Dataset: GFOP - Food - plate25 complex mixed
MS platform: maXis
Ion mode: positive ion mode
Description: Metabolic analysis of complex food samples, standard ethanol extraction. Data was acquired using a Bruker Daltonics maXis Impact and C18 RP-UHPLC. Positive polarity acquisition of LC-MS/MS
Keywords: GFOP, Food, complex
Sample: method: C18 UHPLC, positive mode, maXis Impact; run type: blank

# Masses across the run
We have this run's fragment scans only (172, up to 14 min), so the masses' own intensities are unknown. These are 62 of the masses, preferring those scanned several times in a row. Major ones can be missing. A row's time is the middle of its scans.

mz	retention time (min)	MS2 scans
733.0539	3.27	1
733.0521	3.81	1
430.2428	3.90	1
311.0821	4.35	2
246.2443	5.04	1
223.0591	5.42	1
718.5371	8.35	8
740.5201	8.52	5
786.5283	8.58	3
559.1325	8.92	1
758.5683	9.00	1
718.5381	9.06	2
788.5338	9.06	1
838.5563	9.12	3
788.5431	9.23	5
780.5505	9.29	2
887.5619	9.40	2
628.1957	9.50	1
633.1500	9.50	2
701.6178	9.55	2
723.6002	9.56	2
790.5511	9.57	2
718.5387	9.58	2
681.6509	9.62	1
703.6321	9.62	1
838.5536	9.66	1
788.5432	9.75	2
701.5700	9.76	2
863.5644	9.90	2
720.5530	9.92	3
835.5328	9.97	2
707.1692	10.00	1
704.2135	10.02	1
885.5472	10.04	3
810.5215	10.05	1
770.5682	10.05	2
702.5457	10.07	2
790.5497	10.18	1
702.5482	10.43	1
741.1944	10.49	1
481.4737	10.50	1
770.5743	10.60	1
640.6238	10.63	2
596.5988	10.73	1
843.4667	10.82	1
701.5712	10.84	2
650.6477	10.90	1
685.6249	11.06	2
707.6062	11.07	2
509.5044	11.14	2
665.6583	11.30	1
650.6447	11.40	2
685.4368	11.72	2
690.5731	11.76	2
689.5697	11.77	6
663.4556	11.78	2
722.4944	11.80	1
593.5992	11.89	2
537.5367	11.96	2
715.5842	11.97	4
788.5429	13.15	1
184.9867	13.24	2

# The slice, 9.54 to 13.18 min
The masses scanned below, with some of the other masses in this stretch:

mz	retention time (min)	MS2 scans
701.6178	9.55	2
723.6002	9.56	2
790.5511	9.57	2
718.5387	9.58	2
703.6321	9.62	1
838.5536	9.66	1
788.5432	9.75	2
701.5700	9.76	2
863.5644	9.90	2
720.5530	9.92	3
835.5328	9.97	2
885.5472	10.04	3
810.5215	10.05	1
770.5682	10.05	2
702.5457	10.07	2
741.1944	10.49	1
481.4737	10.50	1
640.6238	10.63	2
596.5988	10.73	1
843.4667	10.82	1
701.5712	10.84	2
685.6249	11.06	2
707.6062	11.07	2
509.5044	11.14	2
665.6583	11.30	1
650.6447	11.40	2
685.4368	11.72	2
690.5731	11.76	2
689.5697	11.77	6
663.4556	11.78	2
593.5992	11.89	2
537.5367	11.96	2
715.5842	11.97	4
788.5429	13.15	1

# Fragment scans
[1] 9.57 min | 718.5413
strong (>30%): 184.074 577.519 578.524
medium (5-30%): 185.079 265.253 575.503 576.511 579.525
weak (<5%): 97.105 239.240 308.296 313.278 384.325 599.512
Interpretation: Composition C39H77NO8P+; not identified further. Estimated probability 1.00. Class: Glycerophospholipids.
Annotated peaks: 265.253 C18H33O+; 575.503 C37H67O4+; 576.511 C33H71NO4P+; 577.519 C37H69O4+

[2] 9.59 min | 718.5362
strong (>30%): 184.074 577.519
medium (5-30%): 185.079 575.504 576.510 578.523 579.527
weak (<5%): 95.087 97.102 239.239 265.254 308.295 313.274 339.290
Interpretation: Composition C39H77NO8P+; not identified further. Estimated probability 1.00. Class: Glycerophospholipids.
Annotated peaks: 575.504 C37H67O4+; 577.519 C37H69O4+

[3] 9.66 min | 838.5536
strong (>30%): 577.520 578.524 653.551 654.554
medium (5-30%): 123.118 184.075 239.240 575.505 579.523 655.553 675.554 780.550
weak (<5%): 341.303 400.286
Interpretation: C46H81NO10P+; most likely C46H80NO10P as [M+H]+. No structure assigned. Estimated probability 0.94. Class: Glycerophospholipids.
Annotated peaks: 341.303 C21H41O3+; 400.286 C25H38NO3+; 577.520 C37H69O4+; 654.554 C39H77NO4P+; 675.554 C42H75O6+; 780.550 C44H79NO8P+ (loss of C2H2O2)

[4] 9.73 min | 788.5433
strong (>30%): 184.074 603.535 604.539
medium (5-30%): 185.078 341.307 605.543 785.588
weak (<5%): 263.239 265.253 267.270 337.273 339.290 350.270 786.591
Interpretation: [M+H]+ of PS 36:2, C42H78NO10P (rule-based lipid annotation). Only the total of carbons and double bonds is known.
Annotated peaks: 350.270 C21H36NO3+; 603.535 C39H71O4+

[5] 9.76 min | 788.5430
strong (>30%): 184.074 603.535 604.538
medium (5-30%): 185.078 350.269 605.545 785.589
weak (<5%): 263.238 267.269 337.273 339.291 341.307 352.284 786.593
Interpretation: Level 3: PS 36:2 | C42H78NO10P | [M+H]+.
Annotated peaks: 350.269 C21H36NO3+; 603.535 C39H71O4+

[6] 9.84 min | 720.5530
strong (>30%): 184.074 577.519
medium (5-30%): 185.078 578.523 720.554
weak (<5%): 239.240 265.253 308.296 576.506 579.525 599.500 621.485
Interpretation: Lipid: PC 31:0 (C39H78NO8P, [M+H]+).
Annotated peaks: 577.519 C37H69O4+; 720.554 C39H79NO8P+ precursor

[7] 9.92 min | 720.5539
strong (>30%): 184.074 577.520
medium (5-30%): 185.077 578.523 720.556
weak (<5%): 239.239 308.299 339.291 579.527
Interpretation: Lipid: PC 31:0 (C39H78NO8P, [M+H]+).
Annotated peaks: 577.520 C37H69O4+; 720.556 C39H79NO8P+ precursor

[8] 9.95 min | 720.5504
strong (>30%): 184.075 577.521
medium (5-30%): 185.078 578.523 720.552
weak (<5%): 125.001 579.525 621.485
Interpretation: Fragments are those of a phosphatidylcholine. Mass fits PC 31:0, C39H78NO8P, as [M+H]+.
Annotated peaks: 577.521 C37H69O4+; 720.552 C39H79NO8P+ precursor

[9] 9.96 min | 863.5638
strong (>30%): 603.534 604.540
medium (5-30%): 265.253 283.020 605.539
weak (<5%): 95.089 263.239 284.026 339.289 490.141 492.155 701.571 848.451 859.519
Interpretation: C45H84O13P+; most likely C45H83O13P as [M+H]+. No structure assigned. Estimated probability 0.96. Class: Glycerophospholipids.
Annotated peaks: 265.253 C18H33O+; 283.020 C8H12O9P+; 603.534 C39H71O4+; 604.540 C39H72O4+•

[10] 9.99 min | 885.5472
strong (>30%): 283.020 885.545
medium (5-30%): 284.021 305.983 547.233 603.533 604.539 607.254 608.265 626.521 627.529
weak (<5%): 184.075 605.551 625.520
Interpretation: C45H83NaO13P+; most likely C45H83O13P as [M+Na]+. No structure assigned. Estimated probability 0.90. Class: Glycerophospholipids.
Annotated peaks: 625.520 C41H69O4+; 885.545 C45H83NaO13P+ precursor

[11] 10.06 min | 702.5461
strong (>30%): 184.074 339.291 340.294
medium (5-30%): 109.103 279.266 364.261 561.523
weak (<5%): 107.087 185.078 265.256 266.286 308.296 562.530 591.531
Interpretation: Composition C39H77NO7P+; not identified further. Estimated probability 1.00. Class: Glycerophospholipids.
Annotated peaks: 279.266 C19H35O+; 308.296 C20H38NO+; 339.291 C24H37N+•; 561.523 C37H69O3+; 562.530 C33H73NO3P+; 591.531 C38H71O4+

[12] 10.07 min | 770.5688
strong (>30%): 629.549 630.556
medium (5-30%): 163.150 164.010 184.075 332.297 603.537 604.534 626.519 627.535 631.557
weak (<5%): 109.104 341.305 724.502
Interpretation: Composition C43H81NO8P+; not identified further. Estimated probability 1.00. Class: Glycerophospholipids.
Annotated peaks: 164.010 C4H7NO4P+; 627.535 C41H71O4+; 629.549 C41H73O4+; 630.556 C37H77NO4P+

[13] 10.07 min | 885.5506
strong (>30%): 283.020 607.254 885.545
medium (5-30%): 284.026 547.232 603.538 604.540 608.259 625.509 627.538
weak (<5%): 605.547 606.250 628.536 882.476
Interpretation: C45H83NaO13P+; most likely C45H83O13P as [M+Na]+. No structure assigned. Estimated probability 0.91. Class: Glycerophospholipids.
Annotated peaks: 603.538 C39H71O4+; 885.545 C45H83NaO13P+ precursor

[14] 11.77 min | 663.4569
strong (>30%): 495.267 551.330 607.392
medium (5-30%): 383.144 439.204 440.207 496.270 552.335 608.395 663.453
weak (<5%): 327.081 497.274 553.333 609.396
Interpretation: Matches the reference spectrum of Tris(2,4-di-tert-butylphenyl)phosphate. Formula C42H63O4P, ion [M+H]+, structure CC(C)(C)c1ccc(OP(=O)(Oc2ccc(C(C)(C)C)cc2C(C)(C)C)Oc2ccc(C(C)(C)C)cc2C(C)(C)C)c(C(C)(C)C)c1. Class: Organic acids and derivatives / Organic phosphoric acids and derivatives.
Annotated peaks: 439.204 C26H32O4P+; 495.267 C30H40O4P+; 551.330 C34H48O4P+; 607.392 C38H56O4P+ (loss of C4H8); 663.453 C42H64O4P+ precursor

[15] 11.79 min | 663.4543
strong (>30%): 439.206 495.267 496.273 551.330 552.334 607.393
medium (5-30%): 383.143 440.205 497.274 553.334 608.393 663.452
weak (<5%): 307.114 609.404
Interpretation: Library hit: Tris(2,4-di-tert-butylphenyl)phosphate; C42H63O4P; [M+H]+; CC(C)(C)c1ccc(OP(=O)(Oc2ccc(C(C)(C)C)cc2C(C)(C)C)Oc2ccc(C(C)(C)C)cc2C(C)(C)C)c(C(C)(C)C)c1.
Annotated peaks: 495.267 C30H40O4P+; 551.330 C34H48O4P+; 607.393 C38H56O4P+ (loss of C4H8); 609.404 C38H58O4P+ (loss of C4H6); 663.452 C42H64O4P+ precursor

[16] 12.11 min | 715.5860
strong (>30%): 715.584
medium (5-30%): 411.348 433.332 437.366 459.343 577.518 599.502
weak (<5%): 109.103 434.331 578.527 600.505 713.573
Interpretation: C43H80NaO6+; most likely C43H80O6 as [M+Na]+. No structure assigned. Estimated probability 0.96.
Annotated peaks: 411.348 C25H47O4+; 433.332 C27H45O4+; 459.343 C27H48NaO4+; 599.502 C37H68NaO4+; 715.584 C43H80NaO6+ precursor

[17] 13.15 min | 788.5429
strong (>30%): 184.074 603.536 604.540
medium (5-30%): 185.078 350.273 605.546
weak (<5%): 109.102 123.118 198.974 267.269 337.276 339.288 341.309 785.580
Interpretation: phosphatidylserine; PS 36:2; C42H78NO10P; [M+H]+.
Annotated peaks: 603.536 C39H71O4+

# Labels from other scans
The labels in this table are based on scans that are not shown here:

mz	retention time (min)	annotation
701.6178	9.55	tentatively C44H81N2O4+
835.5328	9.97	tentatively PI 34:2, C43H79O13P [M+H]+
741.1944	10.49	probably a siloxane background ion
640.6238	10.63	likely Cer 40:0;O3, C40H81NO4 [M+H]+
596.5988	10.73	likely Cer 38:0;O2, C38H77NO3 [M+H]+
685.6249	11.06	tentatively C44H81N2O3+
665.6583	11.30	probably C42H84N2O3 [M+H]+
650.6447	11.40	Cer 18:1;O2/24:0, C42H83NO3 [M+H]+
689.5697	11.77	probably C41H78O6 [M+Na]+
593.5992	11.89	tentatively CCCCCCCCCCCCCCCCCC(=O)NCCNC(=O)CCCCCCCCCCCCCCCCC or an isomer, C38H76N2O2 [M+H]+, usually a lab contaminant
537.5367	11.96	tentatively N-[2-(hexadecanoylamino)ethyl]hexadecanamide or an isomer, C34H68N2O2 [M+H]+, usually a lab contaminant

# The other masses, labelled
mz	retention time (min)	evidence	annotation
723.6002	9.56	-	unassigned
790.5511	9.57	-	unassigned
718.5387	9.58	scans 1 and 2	C39H77NO8P+
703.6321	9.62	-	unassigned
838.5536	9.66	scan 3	probably C46H80NO10P [M+H]+
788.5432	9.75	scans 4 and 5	PS 36:2, C42H78NO10P [M+H]+
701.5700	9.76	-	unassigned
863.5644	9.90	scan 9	probably C45H83O13P [M+H]+
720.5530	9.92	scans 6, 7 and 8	PC 31:0, C39H78NO8P [M+H]+
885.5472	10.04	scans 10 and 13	probably C45H83O13P [M+Na]+
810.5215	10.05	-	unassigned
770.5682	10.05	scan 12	C43H81NO8P+
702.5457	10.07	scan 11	C39H77NO7P+
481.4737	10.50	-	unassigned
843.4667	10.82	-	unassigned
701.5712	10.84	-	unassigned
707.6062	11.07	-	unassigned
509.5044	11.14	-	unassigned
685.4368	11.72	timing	probably [M+Na]+ of the molecule that gives 663.4556 (putatively Tris(2,4-di-tert-butylphenyl)phosphate), usually a lab contaminant
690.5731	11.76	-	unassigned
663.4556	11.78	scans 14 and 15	putatively Tris(2,4-di-tert-butylphenyl)phosphate, C42H63O4P [M+H]+, usually a lab contaminant
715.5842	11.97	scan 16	probably C43H80O6 [M+Na]+
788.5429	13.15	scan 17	PS 36:2, C42H78NO10P [M+H]+

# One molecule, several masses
- At 11.78 min, 2 masses probably come from one molecule, putatively Tris(2,4-di-tert-butylphenyl)phosphate (C42H63O4P), usually a lab contaminant: 663.4556 [M+H]+ and 685.4368 [M+Na]+.